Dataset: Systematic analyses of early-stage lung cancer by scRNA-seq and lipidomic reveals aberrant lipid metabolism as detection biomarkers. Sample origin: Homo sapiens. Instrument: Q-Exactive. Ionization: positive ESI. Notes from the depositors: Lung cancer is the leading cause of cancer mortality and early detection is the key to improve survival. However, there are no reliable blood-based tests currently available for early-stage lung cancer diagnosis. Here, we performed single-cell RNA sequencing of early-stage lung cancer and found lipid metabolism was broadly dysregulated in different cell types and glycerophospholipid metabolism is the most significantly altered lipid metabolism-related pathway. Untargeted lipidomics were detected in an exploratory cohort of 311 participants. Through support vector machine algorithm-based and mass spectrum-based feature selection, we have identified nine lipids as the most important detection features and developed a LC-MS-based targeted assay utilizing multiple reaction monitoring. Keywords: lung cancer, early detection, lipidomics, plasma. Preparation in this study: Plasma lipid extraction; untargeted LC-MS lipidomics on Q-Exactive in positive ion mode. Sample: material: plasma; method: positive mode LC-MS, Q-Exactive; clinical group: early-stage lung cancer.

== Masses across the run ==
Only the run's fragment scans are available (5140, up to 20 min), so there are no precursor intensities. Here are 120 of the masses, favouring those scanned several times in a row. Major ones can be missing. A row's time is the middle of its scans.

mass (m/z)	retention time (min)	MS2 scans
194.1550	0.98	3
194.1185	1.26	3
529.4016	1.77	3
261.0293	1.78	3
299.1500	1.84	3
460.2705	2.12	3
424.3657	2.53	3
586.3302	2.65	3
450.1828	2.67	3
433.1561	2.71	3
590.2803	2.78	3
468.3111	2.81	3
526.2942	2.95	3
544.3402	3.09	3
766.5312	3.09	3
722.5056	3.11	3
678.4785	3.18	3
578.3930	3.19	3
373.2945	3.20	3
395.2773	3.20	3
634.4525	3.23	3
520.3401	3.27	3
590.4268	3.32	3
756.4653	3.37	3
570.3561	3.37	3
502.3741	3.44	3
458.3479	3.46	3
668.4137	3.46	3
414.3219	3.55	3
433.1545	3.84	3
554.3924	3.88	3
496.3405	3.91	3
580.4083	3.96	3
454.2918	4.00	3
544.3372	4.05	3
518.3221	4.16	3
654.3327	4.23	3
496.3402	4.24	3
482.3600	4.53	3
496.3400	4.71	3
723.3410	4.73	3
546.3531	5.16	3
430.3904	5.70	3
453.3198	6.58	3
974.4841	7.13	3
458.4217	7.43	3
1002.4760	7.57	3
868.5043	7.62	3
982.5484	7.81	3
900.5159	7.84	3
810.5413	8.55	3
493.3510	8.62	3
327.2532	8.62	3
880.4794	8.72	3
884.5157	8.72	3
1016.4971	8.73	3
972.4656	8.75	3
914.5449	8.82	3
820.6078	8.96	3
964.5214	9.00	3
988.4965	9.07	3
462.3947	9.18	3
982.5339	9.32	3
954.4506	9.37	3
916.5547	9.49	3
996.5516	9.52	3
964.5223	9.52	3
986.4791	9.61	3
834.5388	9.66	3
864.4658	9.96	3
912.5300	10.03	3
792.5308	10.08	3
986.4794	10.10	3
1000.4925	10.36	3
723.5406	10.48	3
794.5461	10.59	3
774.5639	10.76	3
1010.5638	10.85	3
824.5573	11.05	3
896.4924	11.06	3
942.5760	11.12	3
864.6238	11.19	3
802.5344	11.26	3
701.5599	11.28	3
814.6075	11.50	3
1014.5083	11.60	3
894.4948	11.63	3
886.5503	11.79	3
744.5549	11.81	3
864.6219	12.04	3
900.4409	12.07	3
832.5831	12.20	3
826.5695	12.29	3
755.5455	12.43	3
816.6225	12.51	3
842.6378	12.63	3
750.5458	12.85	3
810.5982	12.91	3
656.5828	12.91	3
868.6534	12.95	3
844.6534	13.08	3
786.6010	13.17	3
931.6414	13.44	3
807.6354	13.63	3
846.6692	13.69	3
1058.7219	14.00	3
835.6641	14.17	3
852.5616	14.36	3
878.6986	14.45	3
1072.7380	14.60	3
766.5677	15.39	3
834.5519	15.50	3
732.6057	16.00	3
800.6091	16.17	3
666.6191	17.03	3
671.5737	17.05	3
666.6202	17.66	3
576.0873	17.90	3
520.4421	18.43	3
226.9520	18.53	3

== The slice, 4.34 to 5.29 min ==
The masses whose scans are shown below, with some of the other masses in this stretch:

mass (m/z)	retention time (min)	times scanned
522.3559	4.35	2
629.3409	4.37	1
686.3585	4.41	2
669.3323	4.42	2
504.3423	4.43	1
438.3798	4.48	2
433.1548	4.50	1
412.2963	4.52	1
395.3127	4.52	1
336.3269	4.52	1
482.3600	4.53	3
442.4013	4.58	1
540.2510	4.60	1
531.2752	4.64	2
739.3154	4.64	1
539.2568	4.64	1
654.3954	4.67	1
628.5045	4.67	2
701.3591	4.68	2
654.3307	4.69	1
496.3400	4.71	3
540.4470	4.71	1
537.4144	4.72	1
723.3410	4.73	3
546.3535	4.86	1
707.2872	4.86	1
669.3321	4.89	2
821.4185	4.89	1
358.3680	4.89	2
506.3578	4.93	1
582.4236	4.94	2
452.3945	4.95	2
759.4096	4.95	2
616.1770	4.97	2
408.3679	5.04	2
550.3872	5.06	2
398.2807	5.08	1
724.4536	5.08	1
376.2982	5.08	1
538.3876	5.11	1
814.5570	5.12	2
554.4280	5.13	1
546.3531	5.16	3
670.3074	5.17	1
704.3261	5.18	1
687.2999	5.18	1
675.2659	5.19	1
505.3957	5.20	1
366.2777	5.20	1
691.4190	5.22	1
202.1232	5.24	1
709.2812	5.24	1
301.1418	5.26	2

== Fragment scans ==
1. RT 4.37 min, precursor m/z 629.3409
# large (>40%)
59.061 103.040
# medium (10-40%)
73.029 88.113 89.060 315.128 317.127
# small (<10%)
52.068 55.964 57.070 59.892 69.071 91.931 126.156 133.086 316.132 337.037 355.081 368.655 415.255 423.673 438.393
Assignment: Small ions: 103.040 C4H7O3+, 89.060 C4H9O2+, 88.113 C5H14N+, 73.029 C3H5O2+, 59.061 C2H7N2+. Commonly read as 89.060 (polyethylene glycol unit), though other structures fit.

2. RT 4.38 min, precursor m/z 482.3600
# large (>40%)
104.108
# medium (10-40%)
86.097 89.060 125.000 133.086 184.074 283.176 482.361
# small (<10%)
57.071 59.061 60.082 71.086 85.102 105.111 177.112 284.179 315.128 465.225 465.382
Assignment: Tentatively the lipid LPC O-16:0 (C24H52NO6P, [M+H]+).
Assigned peaks: 60.082 = C3H10N+ | 71.086 = C5H11+ | 86.097 = C5H12N+ | 104.108 = C5H14NO+ | 125.000 = C2H6O4P+ | 184.074 = C5H15NO4P+ | 482.361 = precursor

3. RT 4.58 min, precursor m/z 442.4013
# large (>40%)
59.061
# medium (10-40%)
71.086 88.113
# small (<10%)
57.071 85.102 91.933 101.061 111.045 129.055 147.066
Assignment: Small ions: 88.113 C5H14N+, 85.102 C6H13+, 71.086 C5H11+, 59.061 C2H7N2+, 57.071 C4H9+. Tentative formulas, best first: C25H52N3O3+, score 0.34.

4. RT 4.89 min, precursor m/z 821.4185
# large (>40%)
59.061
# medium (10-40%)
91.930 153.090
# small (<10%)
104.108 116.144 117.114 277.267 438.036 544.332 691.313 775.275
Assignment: Small ions: 117.114 C4H13N4+, 59.061 C2H7N2+.

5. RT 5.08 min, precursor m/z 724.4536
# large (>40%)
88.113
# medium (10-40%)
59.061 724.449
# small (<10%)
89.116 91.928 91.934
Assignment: Small ions: 88.113 C5H14N+, 59.061 C2H7N2+.

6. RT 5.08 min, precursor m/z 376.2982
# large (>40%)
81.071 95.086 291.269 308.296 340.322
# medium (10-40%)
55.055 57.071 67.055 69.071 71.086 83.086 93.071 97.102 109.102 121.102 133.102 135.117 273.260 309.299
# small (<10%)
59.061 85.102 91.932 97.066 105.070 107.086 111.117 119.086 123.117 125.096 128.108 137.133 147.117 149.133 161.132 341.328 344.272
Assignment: Precursor loses HCl to 340.322. Small ions: 135.117 C10H15+, 133.102 C10H13+, 123.117 C9H15+, 121.102 C9H13+, 119.086 C9H11+, 111.117 C8H15+, 109.102 C8H13+, 107.086 C8H11+, 97.102 C7H13+, 95.086 C7H11+, 93.071 C7H9+, 85.102 C6H13+, 83.086 C6H11+, 81.071 C6H9+, 71.086 C5H11+, 69.071 C5H9+, 67.055 C5H7+, 59.061 C2H7N2+, 57.071 C4H9+, 55.055 C4H7+.

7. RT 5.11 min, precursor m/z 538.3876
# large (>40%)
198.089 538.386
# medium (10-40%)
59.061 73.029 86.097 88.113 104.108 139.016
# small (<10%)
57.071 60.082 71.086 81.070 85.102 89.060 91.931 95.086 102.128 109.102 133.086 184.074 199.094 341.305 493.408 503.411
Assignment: Likely formula C27H56NO7P ([M+H]+, ion C27H57NO7P+).
Structure candidates, most likely first: 0.12 CCCCCCCCCCCCCCCCOCC(COP(=O)(OC)OCC[N+](C)(C)C)OC(C)=O as [M]+ | 0.05 CCCCCCCCCCCCCCCCCC(=O)OCC(O)COP(=O)([O-])OCCC[N+](C)(C)C as [M+H]+ | 0.03 CCCCCCCCCCCCCCCCCC(=O)OCC(COP(=O)(O)OCC[N+](C)(C)C)OC as [M+H]+ | 0.80 other
Assigned peaks: 73.029 = C3H5O2+ | 85.102 = C6H13+ | 86.097 = C5H12N+ | 88.113 = C5H14N+ | 95.086 = C7H11+ | 104.108 = C5H14NO+ | 139.016 = C3H8O4P+ | 198.089 = C6H17NO4P+ | 341.305 = C21H41O3+ (loss of C6H16NO4P) | 538.386 = precursor

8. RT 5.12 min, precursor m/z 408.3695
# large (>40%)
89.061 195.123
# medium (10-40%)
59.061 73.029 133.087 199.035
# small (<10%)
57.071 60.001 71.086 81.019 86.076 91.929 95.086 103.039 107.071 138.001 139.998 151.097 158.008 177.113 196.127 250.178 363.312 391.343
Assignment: [M+NH4]+ of C22H46O5; a weak lead is 2-[2-[2-(2-tetradecoxyethoxy)ethoxy]ethoxy]ethanol, CCCCCCCCCCCCCCOCCOCCOCCOCCO or something close to it.
Assigned peaks: 73.029 = C3H5O2+ | 95.086 = C7H11+ | 103.039 = C4H7O3+ | 107.071 = C4H11O3+ | 195.123 = C8H19O5+ | 363.312 = C20H43O5+ (loss of C2H7N) | 391.343 = C22H47O5+ (loss of NH3)

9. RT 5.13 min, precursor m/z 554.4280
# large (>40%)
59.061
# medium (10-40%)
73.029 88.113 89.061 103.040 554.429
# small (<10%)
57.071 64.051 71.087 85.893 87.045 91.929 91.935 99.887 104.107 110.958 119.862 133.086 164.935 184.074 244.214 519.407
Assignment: Small ions: 103.040 C4H7O3+, 89.061 C4H9O2+, 88.113 C5H14N+, 73.029 C3H5O2+, 59.061 C2H7N2+. Commonly read as 89.061 (polyethylene glycol unit), though other structures fit.

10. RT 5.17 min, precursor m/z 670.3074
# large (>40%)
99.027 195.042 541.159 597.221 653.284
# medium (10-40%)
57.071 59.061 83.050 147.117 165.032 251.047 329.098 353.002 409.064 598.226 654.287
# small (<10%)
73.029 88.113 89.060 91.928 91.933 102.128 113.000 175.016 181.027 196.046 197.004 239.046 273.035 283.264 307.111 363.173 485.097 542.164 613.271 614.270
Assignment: Precursor loses NH3 to 653.284. Small ions: 88.113 C5H14N+, 73.029 C3H5O2+, 59.061 C2H7N2+, 57.071 C4H9+. Tentative formulas, best first: C37H44N5O5S+, score 0.24.

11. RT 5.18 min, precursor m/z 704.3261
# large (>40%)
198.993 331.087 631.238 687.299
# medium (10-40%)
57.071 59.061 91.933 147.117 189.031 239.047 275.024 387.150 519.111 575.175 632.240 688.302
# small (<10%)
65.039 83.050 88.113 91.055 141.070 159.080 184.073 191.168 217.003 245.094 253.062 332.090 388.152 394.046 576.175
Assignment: Precursor loses NH3 to 687.299. Small ions: 88.113 C5H14N+, 59.061 C2H7N2+, 57.071 C4H9+. Tentative formulas, best first: C28H54N3O15S+, score 0.09.

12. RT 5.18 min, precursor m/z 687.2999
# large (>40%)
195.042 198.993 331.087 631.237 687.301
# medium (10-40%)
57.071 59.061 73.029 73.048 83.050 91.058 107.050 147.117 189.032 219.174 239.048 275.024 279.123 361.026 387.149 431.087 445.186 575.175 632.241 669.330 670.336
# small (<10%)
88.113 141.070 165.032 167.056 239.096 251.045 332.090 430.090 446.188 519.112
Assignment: Precursor loses C4H8 to 631.237. Small ions: 147.117 C11H15+, 88.113 C5H14N+, 73.029 C3H5O2+, 59.061 C2H7N2+, 57.071 C4H9+.

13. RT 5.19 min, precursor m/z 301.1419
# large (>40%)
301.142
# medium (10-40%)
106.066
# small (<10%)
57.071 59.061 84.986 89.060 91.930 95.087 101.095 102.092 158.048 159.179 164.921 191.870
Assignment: Small ions: 106.066 C7H8N+, 95.087 C7H11+, 89.060 C4H9O2+, 59.061 C2H7N2+, 57.071 C4H9+.

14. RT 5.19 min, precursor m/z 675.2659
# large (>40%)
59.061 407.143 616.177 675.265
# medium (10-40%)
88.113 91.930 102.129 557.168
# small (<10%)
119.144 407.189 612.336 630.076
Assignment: Small ions: 102.129 C6H16N+, 88.113 C5H14N+, 59.061 C2H7N2+.

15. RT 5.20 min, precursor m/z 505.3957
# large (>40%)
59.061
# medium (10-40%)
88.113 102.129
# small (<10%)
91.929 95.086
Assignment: Small ions: 102.129 C6H16N+, 88.113 C5H14N+, 59.061 C2H7N2+.

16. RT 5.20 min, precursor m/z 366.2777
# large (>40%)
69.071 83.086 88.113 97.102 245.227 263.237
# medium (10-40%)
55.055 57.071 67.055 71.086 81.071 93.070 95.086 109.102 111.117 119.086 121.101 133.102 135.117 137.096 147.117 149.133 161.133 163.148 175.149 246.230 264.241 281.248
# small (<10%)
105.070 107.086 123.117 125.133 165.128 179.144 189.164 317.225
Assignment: The ion is C19H41ClNO3+. Another ion of the same compound would help confirm this.
Assigned peaks: 55.055 = C4H7+ | 57.071 = C4H9+ | 67.055 = C5H7+ | 69.071 = C5H9+ | 71.086 = C5H11+ | 81.071 = C6H9+ | 83.086 = C6H11+ | 93.070 = C7H9+ | 95.086 = C7H11+ | 97.102 = C7H13+ | 105.070 = C8H9+ | 107.086 = C8H11+ | 109.102 = C8H13+ | 111.117 = C8H15+ | 119.086 = C9H11+ | 121.101 = C9H13+ | 123.117 = C9H15+ | 125.133 = C9H17+ | 133.102 = C10H13+ | 135.117 = C10H15+ | 137.096 = C9H13O+ | 147.117 = C11H15+ | 149.133 = C11H17+ | 161.133 = C12H17+ | 163.148 = C12H19+ | 165.128 = C11H17O+ | 175.149 = C13H19+ | 179.144 = C12H19O+ | 189.164 = C14H21+ | 317.225 = C18H34ClO2+

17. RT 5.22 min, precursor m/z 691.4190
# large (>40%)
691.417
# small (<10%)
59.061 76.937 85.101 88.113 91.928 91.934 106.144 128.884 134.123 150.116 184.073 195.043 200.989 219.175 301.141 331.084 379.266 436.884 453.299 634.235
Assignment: Best ion formula, uncertain: C40H60NaO8+. A better scan would help confirm this.

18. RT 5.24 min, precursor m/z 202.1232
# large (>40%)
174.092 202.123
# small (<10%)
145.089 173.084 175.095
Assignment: Tentatively 6-ethoxy-2,4-dimethylquinoline, CCOc1ccc2nc(C)cc(C)c2c1 (C13H15NO, [M+H]+).
Structure candidates for C13H15NO [M+H]+, most likely first: 0.67 6-ethoxy-2,4-dimethylquinoline, CCOc1ccc2nc(C)cc(C)c2c1 | 0.33 other
Assigned peaks: 174.092 = C11H12NO+ (loss of C2H4) | 202.123 = precursor

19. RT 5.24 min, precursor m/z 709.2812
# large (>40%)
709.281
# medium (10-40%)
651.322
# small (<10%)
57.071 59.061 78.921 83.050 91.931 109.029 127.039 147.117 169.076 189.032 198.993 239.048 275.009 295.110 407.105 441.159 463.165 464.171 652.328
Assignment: Small ions: 147.117 C11H15+, 59.061 C2H7N2+, 57.071 C4H9+.

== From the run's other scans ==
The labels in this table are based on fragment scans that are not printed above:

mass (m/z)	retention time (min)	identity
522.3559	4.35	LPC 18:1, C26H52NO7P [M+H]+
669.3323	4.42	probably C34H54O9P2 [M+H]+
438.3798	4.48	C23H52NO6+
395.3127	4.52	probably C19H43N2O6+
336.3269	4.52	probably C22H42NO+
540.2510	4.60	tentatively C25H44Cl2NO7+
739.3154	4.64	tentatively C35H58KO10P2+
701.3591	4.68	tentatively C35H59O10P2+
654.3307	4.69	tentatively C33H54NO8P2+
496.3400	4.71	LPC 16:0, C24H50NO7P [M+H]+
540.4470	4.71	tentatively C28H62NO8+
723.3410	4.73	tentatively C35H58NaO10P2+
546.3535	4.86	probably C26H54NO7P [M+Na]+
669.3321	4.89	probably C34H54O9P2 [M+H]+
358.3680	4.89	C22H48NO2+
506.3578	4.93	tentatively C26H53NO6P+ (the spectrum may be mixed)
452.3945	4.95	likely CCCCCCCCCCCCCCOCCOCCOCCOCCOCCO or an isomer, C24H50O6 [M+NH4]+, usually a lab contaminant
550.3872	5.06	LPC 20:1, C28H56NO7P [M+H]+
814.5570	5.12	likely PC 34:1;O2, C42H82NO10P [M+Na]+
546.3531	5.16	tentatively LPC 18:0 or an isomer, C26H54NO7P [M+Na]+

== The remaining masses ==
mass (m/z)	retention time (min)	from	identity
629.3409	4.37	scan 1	no label
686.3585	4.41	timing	probably [M+NH4]+ of the molecule that gives 669.3323 (C34H54O9P2)
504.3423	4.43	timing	probably [M+H-H2O]+ of the molecule that gives 522.3559 (LPC 18:1)
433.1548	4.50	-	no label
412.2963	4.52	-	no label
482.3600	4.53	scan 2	tentatively LPC O-16:0, C24H52NO6P [M+H]+
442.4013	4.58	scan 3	no label
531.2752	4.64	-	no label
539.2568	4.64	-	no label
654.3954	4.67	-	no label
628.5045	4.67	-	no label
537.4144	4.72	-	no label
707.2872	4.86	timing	probably [M+K]+ of the molecule that gives 669.3321 (C34H54O9P2)
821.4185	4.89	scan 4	no label
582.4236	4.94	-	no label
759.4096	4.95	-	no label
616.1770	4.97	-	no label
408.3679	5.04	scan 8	tentatively 2-[2-[2-(2-tetradecoxyethoxy)ethoxy]ethoxy]ethanol or an isomer, C22H46O5 [M+NH4]+, usually a lab contaminant
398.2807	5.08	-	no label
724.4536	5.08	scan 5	no label
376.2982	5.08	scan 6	no label
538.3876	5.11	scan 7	probably C27H56NO7P [M+H]+
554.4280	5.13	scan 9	no label
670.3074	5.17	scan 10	no label
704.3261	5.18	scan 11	no label
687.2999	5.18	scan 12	no label
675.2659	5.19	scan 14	no label
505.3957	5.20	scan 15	no label
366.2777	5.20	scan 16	probably C19H41ClNO3+
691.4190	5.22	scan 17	tentatively C40H60NaO8+
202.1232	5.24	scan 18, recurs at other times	tentatively 6-ethoxy-2,4-dimethylquinoline, C13H15NO [M+H]+ (perhaps background, or a peak's tail)
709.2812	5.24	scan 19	no label
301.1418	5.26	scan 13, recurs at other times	no label (perhaps background, or a peak's tail)

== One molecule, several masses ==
- At 4.35 min, 2 masses probably come from one molecule, LPC 18:1 (C26H52NO7P): 522.3559 [M+H]+ and 504.3423 [M+H-H2O]+.
- At 4.42 min, 2 masses probably come from one molecule, C34H54O9P2: 669.3323 [M+H]+ and 686.3585 [M+NH4]+.
- At 4.89 min, 2 masses probably come from one molecule, C34H54O9P2: 669.3321 [M+H]+ and 707.2872 [M+K]+.